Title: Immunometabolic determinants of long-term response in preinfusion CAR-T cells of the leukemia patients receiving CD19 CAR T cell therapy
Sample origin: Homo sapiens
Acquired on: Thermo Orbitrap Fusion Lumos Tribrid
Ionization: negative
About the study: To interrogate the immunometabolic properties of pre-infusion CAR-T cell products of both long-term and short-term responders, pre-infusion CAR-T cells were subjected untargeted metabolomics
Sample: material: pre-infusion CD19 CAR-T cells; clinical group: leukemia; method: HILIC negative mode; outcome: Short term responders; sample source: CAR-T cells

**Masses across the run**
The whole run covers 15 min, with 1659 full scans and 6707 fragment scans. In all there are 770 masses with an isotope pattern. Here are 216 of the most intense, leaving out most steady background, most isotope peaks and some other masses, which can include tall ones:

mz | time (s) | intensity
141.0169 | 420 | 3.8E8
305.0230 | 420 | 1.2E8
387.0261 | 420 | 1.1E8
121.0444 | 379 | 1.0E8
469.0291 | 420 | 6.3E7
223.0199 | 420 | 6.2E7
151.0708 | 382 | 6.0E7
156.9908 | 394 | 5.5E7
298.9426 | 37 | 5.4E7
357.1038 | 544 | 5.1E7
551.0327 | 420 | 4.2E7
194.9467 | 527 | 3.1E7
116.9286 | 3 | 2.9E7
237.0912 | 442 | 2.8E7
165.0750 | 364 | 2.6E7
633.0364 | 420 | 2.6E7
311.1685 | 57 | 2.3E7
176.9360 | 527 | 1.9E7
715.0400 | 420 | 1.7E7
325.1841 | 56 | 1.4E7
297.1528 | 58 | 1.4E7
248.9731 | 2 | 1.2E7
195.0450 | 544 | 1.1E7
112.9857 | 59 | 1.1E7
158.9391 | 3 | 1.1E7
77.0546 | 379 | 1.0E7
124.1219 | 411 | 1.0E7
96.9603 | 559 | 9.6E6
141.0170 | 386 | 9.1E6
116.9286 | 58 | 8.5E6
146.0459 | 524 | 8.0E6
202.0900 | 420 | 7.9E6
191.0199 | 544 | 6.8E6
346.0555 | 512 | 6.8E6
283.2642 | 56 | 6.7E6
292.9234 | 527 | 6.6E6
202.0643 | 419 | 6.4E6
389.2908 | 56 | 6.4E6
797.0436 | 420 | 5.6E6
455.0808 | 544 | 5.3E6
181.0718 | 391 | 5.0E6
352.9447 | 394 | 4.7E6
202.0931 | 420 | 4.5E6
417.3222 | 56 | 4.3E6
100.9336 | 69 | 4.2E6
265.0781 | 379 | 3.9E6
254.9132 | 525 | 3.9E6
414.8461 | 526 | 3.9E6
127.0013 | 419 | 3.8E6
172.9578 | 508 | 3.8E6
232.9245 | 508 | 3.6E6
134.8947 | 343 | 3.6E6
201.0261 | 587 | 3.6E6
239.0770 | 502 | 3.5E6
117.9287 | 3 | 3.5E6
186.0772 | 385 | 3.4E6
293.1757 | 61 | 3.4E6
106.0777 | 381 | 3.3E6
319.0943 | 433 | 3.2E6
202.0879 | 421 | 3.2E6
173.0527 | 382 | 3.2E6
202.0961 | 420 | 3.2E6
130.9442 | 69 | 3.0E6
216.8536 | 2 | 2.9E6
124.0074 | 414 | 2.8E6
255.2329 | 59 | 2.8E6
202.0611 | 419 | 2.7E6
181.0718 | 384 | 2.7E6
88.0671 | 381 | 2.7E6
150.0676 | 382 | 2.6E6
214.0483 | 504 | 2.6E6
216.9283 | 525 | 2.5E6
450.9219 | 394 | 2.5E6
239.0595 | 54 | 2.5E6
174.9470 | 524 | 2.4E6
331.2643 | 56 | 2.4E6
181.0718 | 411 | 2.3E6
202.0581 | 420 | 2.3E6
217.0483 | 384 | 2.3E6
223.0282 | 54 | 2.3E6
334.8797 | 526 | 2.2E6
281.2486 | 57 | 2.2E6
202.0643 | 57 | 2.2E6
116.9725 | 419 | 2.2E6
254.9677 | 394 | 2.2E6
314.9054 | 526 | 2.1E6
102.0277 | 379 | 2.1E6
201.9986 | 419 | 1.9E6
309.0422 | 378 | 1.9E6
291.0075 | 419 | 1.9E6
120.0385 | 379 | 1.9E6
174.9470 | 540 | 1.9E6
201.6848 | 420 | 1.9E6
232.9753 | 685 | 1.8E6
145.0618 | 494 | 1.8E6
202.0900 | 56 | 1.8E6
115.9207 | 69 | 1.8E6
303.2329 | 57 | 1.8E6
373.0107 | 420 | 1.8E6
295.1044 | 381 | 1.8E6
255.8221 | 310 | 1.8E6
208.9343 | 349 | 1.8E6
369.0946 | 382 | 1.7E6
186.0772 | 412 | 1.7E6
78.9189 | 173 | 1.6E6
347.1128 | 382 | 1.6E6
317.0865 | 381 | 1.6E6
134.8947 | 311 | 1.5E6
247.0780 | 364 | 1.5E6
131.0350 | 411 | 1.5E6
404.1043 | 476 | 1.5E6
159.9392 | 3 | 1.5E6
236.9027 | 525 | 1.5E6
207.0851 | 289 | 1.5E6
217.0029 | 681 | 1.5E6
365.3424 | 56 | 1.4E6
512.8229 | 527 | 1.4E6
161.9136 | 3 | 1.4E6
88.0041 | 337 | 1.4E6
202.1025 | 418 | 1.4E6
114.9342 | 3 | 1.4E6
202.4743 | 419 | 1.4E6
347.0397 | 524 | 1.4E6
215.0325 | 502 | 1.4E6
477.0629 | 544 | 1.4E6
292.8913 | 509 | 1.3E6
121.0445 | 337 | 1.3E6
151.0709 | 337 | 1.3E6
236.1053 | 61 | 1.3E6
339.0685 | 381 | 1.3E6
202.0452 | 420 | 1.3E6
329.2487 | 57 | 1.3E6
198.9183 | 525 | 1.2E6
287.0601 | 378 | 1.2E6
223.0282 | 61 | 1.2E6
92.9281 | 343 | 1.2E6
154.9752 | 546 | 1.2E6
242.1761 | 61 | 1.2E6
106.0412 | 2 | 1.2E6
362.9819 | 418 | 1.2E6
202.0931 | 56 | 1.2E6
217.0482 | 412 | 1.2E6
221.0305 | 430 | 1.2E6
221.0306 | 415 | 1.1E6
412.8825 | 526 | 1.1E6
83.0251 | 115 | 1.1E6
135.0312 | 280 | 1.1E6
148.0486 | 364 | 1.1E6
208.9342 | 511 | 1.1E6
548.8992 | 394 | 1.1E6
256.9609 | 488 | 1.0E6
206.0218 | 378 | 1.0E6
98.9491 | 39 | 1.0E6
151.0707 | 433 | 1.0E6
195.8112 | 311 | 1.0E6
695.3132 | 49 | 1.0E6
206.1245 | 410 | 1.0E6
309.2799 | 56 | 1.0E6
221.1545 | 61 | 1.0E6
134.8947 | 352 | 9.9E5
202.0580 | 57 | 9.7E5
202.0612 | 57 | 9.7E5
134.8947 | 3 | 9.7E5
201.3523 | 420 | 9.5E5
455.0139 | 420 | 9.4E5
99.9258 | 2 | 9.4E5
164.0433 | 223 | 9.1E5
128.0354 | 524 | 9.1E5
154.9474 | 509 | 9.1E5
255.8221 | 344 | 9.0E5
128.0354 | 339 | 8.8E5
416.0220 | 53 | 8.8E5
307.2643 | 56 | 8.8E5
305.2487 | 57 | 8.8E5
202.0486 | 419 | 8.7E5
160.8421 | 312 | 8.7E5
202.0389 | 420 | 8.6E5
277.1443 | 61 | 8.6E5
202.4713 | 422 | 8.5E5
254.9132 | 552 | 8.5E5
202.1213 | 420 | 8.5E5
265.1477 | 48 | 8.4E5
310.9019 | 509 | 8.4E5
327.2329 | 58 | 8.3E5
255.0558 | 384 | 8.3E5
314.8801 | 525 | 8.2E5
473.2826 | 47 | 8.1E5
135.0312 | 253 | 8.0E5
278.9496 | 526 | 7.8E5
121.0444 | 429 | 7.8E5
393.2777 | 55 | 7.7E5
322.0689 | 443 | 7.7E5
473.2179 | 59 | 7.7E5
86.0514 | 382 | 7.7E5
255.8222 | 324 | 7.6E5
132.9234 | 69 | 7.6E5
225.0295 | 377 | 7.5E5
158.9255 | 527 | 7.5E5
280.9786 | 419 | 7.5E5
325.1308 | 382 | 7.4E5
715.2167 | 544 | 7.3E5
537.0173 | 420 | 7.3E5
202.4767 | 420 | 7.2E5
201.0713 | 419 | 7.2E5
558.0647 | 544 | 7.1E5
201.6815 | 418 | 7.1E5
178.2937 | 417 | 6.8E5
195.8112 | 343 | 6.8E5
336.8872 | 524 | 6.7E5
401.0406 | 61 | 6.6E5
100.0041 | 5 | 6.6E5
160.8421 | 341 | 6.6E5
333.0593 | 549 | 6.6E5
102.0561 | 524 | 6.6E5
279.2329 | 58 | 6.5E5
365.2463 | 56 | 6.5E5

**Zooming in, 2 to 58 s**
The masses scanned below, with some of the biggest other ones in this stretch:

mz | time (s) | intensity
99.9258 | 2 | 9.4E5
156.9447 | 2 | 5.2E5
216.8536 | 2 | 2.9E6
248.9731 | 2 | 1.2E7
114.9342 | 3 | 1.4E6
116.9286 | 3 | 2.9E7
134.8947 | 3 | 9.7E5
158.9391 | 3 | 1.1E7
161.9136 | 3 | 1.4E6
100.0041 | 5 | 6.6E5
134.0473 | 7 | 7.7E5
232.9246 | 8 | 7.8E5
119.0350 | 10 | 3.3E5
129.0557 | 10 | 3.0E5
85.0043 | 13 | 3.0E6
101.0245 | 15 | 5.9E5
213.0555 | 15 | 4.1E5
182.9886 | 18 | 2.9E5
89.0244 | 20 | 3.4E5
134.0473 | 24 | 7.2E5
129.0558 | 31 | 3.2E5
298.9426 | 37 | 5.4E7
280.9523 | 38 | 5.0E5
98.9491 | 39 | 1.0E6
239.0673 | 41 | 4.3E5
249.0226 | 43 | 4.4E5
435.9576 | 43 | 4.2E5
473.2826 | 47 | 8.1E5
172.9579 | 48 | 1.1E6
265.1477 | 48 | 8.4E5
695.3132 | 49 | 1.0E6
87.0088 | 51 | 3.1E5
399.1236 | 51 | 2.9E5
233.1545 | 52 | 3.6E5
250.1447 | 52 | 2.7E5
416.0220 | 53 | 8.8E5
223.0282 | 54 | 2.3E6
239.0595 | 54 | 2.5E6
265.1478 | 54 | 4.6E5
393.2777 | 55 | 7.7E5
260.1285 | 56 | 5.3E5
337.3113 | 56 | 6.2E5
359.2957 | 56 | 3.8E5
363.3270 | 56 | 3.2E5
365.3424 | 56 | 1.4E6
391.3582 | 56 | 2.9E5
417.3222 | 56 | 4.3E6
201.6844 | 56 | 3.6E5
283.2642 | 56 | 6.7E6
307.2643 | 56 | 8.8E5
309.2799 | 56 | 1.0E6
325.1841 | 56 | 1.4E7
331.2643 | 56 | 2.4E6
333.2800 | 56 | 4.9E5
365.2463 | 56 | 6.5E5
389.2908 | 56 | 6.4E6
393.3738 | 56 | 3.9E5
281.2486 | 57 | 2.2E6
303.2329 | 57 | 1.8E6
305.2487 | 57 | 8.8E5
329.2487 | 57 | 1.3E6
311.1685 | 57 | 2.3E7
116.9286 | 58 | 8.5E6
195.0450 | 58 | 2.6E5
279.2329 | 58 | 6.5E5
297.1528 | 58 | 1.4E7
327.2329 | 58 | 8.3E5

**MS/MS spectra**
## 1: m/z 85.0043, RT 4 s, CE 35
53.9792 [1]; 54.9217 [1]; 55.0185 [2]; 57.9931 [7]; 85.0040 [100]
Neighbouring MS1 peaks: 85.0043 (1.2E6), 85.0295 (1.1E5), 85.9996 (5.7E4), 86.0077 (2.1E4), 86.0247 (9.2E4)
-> Ion C2HN2O2-, likely [M-H]- of C2H2N2O2; structure open.
Peaks: 85.0040: C2HN2O2- precursor; 57.9931: CNO2- (loss of HCN)
Candidates for C2H2N2O2 [M-H]-, with the chance of each: 1-cyano-N-hydroxyformamide, N#CC(=O)NO, p=14%; something else, p=86%

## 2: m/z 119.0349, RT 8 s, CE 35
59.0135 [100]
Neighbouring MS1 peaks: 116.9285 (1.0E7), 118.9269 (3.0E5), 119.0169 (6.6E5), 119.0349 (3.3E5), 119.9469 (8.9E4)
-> Composition C4H7O4-; not identified further.
Peaks: 59.0135: C2H3O2- (loss of C2H4O2)

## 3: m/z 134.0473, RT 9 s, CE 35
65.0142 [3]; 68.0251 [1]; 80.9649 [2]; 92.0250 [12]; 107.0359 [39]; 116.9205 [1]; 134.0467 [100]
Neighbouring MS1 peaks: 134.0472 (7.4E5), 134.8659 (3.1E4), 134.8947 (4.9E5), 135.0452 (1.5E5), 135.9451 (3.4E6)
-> [M-H]- of C5H5N5: Adenine, Nc1nc[nH]c2ncnc1-2.
Peaks: 134.0467: C5H4N5- precursor; 107.0359: C4H3N4- (loss of HCN); 92.0250: C4H2N3- (loss of CH2N2); 65.0142: C3HN2- (loss of C2H3N3)
Candidates for C5H5N5 [M-H]-, with the chance of each: Adenine, Nc1nc[nH]c2ncnc1-2, p=95%; something else, p=5%

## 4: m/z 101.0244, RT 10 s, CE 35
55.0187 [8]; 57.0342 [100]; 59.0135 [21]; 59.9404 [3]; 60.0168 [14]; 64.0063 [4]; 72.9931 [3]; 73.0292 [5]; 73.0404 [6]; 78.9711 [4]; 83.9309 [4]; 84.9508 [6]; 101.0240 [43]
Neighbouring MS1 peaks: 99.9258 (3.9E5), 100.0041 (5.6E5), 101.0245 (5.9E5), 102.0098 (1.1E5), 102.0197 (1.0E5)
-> Composition C4H5O3-; not identified further.
Peaks: 101.0240: C4H5O3- precursor; 73.0292: C3H5O2- (loss of CO); 59.0135: C2H3O2- (loss of C2H2O); 57.0342: C3H5O- (loss of CO2); 55.0187: C3H3O- (loss of CH2O2)

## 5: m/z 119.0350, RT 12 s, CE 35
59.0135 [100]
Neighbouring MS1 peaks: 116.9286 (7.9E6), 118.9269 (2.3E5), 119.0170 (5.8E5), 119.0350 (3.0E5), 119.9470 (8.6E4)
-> Composition C4H7O4-; not identified further.
Peaks: 59.0135: C2H3O2- (loss of C2H4O2)

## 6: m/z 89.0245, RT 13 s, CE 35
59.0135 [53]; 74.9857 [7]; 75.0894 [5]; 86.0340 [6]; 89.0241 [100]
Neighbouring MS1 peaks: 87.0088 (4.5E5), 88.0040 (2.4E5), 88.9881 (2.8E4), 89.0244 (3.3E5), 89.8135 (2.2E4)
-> Ion C3H5O3-, likely [M-H]- of C3H6O3; structure open.
Peaks: 89.0241: C3H5O3- precursor; 59.0135: C2H3O2- (loss of CH2O)
Candidates for C3H6O3 [M-H]-, with the chance of each: 3-hydroxypropionic acid, O=C(O)CCO, p=36%; Methoxyacetic acid, COCC(=O)O, p=16%; 2-methyloxirane-2,3-diol, CC1(O)OC1O, p=7%; something else, p=41%

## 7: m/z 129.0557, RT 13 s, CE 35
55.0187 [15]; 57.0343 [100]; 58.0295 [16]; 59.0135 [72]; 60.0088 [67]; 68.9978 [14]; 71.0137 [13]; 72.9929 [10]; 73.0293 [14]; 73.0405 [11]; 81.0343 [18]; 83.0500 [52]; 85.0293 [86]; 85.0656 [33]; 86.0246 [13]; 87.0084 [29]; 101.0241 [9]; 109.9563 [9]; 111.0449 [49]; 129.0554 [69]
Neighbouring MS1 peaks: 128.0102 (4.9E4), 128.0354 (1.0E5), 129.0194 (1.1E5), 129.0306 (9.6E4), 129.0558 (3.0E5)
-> Composition C6H9O3-; not identified further.
Peaks: 129.0554: C6H9O3- precursor; 111.0449: C6H7O2- (loss of H2O); 101.0241: C4H5O3- (loss of C2H4); 87.0084: C3H3O3- (loss of C3H6); 85.0656: C5H9O- (loss of CO2); 85.0293: C4H5O2- (loss of C2H4O); 83.0500: C5H7O- (loss of CH2O2); 81.0343: C5H5O- (loss of CH4O2); 73.0293: C3H5O2- (loss of C3H4O); 72.9929: C2HO3- (loss of C4H8); 71.0137: C3H3O2- (loss of C3H6O); 68.9978: C3HO2- (loss of C3H8O); 59.0135: C2H3O2- (loss of C4H6O); 57.0343: C3H5O- (loss of C3H4O2); 55.0187: C3H3O- (loss of C3H6O2)

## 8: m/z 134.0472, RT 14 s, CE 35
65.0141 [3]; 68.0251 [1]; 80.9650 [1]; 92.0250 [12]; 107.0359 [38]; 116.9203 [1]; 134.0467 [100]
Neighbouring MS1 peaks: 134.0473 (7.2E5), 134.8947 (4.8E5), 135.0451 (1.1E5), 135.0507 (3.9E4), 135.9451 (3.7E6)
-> [M-H]- of C5H5N5: Adenine, Nc1nc[nH]c2ncnc1-2.
Peaks: 134.0467: C5H4N5- precursor; 107.0359: C4H3N4- (loss of HCN); 92.0250: C4H2N3- (loss of CH2N2); 65.0141: C3HN2- (loss of C2H3N3)
Candidates for C5H5N5 [M-H]-, with the chance of each: Adenine, Nc1nc[nH]c2ncnc1-2, p=95%; something else, p=5%

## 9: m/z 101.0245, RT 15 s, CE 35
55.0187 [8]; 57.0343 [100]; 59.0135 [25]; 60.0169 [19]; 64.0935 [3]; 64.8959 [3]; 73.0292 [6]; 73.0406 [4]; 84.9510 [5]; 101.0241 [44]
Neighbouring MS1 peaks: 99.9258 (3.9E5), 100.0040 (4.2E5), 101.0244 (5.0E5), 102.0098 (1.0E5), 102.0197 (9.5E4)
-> Composition C4H5O3-; not identified further.
Peaks: 101.0241: C4H5O3- precursor; 73.0292: C3H5O2- (loss of CO); 59.0135: C2H3O2- (loss of C2H2O); 57.0343: C3H5O- (loss of CO2); 55.0187: C3H3O- (loss of CH2O2)

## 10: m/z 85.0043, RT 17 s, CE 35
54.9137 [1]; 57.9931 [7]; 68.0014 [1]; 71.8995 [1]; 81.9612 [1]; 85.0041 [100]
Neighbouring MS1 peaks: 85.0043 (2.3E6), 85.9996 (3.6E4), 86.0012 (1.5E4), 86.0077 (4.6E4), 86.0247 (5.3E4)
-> Ion C2HN2O2-, likely [M-H]- of C2H2N2O2; structure open.
Peaks: 85.0041: C2HN2O2- precursor; 68.0014: C2N2O-•; 57.9931: CNO2- (loss of HCN)
Candidates for C2H2N2O2 [M-H]-, with the chance of each: 1-cyano-N-hydroxyformamide, N#CC(=O)NO, p=14%; something else, p=86%

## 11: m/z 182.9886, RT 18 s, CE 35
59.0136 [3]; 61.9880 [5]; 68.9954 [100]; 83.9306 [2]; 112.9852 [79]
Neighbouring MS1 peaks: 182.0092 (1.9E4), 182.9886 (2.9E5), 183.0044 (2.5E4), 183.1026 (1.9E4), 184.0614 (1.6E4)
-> Composition C3HF6O2-; not identified further. Likely class: Organooxygen compounds.
Peaks: 112.9852: C2F3O2- (loss of CHF3); 68.9954: CF3-

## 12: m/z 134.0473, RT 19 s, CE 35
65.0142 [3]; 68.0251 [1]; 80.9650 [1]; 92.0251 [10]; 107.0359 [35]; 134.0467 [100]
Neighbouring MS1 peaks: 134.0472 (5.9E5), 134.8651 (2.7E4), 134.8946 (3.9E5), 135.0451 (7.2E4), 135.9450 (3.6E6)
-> [M-H]- of C5H5N5: Adenine, Nc1nc[nH]c2ncnc1-2.
Peaks: 134.0467: C5H4N5- precursor; 107.0359: C4H3N4- (loss of HCN); 92.0251: C4H2N3- (loss of CH2N2); 65.0142: C3HN2- (loss of C2H3N3)
Candidates for C5H5N5 [M-H]-, with the chance of each: Adenine, Nc1nc[nH]c2ncnc1-2, p=95%; something else, p=5%

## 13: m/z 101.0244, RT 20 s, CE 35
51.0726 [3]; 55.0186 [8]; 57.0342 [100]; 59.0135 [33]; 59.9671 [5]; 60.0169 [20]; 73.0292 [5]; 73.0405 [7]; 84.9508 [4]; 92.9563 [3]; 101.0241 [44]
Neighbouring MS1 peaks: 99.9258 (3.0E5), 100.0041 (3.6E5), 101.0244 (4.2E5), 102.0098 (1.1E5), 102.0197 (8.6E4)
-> Composition C4H5O3-; not identified further.
Peaks: 101.0241: C4H5O3- precursor; 73.0292: C3H5O2- (loss of CO); 59.0135: C2H3O2- (loss of C2H2O); 57.0342: C3H5O- (loss of CO2); 55.0186: C3H3O- (loss of CH2O2)

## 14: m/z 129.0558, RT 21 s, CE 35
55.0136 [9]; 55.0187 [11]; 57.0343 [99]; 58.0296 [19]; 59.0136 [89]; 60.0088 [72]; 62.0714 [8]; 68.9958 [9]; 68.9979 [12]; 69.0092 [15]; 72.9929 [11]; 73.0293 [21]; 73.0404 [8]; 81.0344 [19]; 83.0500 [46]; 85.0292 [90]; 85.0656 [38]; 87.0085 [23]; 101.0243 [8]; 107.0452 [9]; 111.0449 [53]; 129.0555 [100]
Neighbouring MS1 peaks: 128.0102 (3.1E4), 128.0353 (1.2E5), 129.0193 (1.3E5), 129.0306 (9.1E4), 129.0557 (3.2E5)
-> Composition C6H9O3-; not identified further.
Peaks: 129.0555: C6H9O3- precursor; 111.0449: C6H7O2- (loss of H2O); 101.0243: C4H5O3- (loss of C2H4); 87.0085: C3H3O3- (loss of C3H6); 85.0656: C5H9O- (loss of CO2); 85.0292: C4H5O2- (loss of C2H4O); 83.0500: C5H7O- (loss of CH2O2); 81.0344: C5H5O- (loss of CH4O2); 73.0293: C3H5O2- (loss of C3H4O); 72.9929: C2HO3- (loss of C4H8); 68.9979: C3HO2- (loss of C3H8O); 59.0136: C2H3O2- (loss of C4H6O); 57.0343: C3H5O- (loss of C3H4O2); 55.0187: C3H3O- (loss of C3H6O2)

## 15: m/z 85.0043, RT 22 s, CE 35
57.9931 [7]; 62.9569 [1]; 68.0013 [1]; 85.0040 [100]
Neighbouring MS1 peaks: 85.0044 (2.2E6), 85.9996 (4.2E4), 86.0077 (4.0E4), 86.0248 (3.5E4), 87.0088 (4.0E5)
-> Ion C2HN2O2-, likely [M-H]- of C2H2N2O2; structure open.
Peaks: 85.0040: C2HN2O2- precursor; 68.0013: C2N2O-•; 57.9931: CNO2- (loss of HCN)
Candidates for C2H2N2O2 [M-H]-, with the chance of each: 1-cyano-N-hydroxyformamide, N#CC(=O)NO, p=30%; Furoxan, [O-][n+]1ccno1, p=8%; something else, p=62%

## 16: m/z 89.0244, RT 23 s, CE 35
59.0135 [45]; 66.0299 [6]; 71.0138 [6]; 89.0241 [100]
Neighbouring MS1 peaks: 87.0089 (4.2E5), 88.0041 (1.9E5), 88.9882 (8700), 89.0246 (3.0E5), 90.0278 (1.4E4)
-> Ion C3H5O3-, likely [M-H]- of C3H6O3; structure open.
Peaks: 89.0241: C3H5O3- precursor; 71.0138: C3H3O2- (loss of H2O); 59.0135: C2H3O2- (loss of CH2O)
Candidates for C3H6O3 [M-H]-, with the chance of each: Dihydroxyacetone, O=C(CO)CO, p=36%; 3-hydroxypropionic acid, O=C(O)CCO, p=11%; Methoxyacetic acid, COCC(=O)O, p=8%; something else, p=45%

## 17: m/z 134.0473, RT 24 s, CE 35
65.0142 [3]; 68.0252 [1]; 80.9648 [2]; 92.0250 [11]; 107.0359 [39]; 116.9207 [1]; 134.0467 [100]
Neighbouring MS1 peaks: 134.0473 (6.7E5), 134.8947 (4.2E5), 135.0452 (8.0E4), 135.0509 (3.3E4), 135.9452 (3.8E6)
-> Neutral formula C5H5N5 ([M-H]-); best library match Adenine, SMILES Nc1ncnc2[nH]cnc12.
Peaks: 134.0467: C5H4N5- precursor; 107.0359: C4H3N4- (loss of HCN); 92.0250: C4H2N3- (loss of CH2N2); 65.0142: C3HN2- (loss of C2H3N3)

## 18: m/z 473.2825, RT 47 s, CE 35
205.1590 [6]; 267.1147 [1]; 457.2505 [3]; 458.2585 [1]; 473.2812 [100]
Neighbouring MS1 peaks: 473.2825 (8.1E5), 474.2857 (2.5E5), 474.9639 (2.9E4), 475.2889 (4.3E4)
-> Ion C28H42O4P-, likely [M-H]- of C28H43O4P; structure open.
Peaks: 473.2812: C28H42O4P- precursor; 458.2585: C27H39O4P-•; 457.2505: C27H38O4P- (loss of CH4); 267.1147: C14H20O3P-; 205.1590: C14H21O-
Candidates for C28H43O4P [M-H]-, with the chance of each: bis(2,4-ditert-butylphenyl) hydrogen phosphate, CC(C)(C)c1ccc(OP(=O)(O)Oc2ccc(C(C)(C)C)cc2C(C)(C)C)c(C(C)(C)C)c1, p=44%; bis(3,5-ditert-butyl-4-hydroxyphenyl)phosphinic acid, CC(C)(C)c1cc(P(=O)(O)c2cc(C(C)(C)C)c(O)c(C(C)(C)C)c2)cc(C(C)(C)C)c1O, p=11%; bis(3,5-ditert-butylphenyl) hydrogen phosphate, CC(C)(C)c1cc(OP(=O)(O)Oc2cc(C(C)(C)C)cc(C(C)(C)C)c2)cc(C(C)(C)C)c1, p=4%; something else, p=41%

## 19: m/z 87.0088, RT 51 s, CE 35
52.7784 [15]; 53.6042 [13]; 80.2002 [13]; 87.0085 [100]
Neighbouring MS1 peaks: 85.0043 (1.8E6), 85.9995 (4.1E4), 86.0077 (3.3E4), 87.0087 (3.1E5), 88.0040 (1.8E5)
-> Composition C3H3O3-; not identified further. A better scan would help confirm this.

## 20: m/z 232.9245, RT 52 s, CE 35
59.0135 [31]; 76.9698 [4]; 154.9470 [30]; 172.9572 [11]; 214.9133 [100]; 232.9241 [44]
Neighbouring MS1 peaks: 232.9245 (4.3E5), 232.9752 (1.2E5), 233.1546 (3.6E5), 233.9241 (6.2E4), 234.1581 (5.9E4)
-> Reads as inorganic or metal-containing ion. The spectrum may be mixed.

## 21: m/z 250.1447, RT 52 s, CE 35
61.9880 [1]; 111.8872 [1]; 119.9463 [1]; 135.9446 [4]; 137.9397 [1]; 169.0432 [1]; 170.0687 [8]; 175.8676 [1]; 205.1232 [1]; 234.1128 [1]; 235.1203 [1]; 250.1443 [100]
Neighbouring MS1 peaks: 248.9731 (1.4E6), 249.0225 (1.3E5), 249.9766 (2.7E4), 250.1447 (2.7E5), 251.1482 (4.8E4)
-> Composition C14H20NO3-; not identified further. A better scan would help confirm this.

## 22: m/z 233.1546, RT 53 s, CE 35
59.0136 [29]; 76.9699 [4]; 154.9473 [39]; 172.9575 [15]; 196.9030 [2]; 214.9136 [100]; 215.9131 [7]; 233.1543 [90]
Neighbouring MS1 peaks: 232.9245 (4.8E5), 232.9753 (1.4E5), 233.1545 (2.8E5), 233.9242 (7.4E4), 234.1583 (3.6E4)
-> Reads as inorganic or metal-containing ion. A better scan would help confirm this. The spectrum may be mixed.

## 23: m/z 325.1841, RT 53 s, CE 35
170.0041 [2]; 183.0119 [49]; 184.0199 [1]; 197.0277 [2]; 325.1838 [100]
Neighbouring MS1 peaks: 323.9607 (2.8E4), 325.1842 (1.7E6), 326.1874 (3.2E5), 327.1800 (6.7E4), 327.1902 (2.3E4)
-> [M-H]- of C18H30O3S; a weak lead is 4-dodecan-6-ylbenzenesulfonic acid, CCCCCCC(CCCCC)c1ccc(S(=O)(=O)O)cc1 or something close to it. Likely class: Benzene and substituted derivatives.
Peaks: 325.1838: C18H29O3S- precursor; 183.0119: C8H7O3S-

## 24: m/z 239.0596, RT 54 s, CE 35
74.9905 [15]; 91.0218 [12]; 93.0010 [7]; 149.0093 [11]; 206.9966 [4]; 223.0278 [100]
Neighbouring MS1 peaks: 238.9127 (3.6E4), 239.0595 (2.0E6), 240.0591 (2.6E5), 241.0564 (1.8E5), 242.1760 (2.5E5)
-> Candidate ion formulas, none certain: C8H15O6S- 0.50. The first would be C8H16O6S as [M-H]-. If C8H15O6S-: fragments: 223.0278 C7H11O6S-, 149.0093 C4H5O6-, 93.0010 C2H5O2S-, 91.0218 C3H7OS-, 74.9905 C2H3OS-.

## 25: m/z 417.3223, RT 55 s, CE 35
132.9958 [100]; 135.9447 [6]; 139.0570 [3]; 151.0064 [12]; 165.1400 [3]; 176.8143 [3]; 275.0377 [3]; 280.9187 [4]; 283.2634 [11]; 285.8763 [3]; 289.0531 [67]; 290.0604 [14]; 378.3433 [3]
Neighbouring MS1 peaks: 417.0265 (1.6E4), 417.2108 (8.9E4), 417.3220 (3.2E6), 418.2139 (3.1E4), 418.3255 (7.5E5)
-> Tentative composition C23H45O6-. A better scan would help confirm this.

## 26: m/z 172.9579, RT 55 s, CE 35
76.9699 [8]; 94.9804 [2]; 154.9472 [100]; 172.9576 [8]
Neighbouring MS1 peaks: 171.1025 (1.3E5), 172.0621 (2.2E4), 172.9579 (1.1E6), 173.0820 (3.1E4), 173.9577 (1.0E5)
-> Reads as inorganic or metal-containing ion.

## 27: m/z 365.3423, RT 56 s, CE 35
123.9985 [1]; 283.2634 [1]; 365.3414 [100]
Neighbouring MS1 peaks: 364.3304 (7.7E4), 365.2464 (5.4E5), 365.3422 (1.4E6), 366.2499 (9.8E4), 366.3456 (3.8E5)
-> Composition C24H45O2-; not identified further.
Peaks: 365.3414: C24H45O2- precursor; 283.2634: C18H35O2- (loss of C6H10)

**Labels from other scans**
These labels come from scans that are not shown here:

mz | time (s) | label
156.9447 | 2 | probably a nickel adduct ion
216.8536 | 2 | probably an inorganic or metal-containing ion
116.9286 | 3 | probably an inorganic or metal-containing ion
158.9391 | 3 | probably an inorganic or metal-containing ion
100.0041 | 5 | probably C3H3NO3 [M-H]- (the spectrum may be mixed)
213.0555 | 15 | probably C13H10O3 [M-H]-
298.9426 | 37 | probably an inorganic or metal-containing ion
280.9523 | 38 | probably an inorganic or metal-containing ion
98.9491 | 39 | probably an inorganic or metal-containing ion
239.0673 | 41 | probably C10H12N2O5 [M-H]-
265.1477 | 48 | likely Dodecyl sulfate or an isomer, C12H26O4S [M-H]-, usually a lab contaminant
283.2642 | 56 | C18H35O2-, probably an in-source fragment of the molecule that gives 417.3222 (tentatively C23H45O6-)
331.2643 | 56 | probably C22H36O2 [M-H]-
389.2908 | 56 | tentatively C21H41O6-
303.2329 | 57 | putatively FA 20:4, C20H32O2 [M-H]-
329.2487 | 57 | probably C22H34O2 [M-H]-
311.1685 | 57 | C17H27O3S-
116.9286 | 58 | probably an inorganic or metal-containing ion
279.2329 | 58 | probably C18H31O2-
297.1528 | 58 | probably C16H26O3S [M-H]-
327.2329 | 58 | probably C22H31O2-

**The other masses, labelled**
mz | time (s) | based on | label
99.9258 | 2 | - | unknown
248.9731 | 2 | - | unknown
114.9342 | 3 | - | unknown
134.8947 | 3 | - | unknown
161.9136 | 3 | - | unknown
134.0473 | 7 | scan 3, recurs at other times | Adenine, C5H5N5 [M-H]- (perhaps background, or a peak's tail)
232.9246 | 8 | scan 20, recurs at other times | probably an inorganic or metal-containing ion (perhaps background, or a peak's tail)
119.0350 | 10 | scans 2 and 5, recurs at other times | C4H7O4- (perhaps background, or a peak's tail)
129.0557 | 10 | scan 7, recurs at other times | C6H9O3- (perhaps background, or a peak's tail)
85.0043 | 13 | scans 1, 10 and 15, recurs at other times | probably C2H2N2O2 [M-H]- (perhaps background, or a peak's tail)
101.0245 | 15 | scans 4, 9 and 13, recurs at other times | C4H5O3- (perhaps background, or a peak's tail)
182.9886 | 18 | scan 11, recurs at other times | C3HF6O2- (perhaps background, or a peak's tail)
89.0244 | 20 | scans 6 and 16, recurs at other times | probably C3H6O3 [M-H]- (perhaps background, or a peak's tail)
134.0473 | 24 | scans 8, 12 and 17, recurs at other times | Adenine, C5H5N5 [M-H]- (perhaps background, or a peak's tail)
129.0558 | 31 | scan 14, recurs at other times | C6H9O3- (perhaps background, or a peak's tail)
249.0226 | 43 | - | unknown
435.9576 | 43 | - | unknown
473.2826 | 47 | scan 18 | probably C28H43O4P [M-H]-
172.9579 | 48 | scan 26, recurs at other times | probably an inorganic or metal-containing ion (perhaps background, or a peak's tail)
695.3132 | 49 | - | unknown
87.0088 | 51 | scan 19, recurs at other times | probably C3H3O3- (perhaps background, or a peak's tail)
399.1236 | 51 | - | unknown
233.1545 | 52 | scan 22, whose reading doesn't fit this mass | unknown
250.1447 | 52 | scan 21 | probably C14H20NO3-
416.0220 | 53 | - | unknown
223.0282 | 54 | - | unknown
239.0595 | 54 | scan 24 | unknown
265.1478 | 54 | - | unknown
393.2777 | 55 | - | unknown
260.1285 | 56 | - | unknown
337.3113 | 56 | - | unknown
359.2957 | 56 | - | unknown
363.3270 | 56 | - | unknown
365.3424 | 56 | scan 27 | C24H45O2-
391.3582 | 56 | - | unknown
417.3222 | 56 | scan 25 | tentatively C23H45O6-
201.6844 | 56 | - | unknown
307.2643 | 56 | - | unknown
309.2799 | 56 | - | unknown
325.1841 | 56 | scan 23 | tentatively 4-dodecan-6-ylbenzenesulfonic acid or an isomer, C18H30O3S [M-H]-, usually a lab contaminant
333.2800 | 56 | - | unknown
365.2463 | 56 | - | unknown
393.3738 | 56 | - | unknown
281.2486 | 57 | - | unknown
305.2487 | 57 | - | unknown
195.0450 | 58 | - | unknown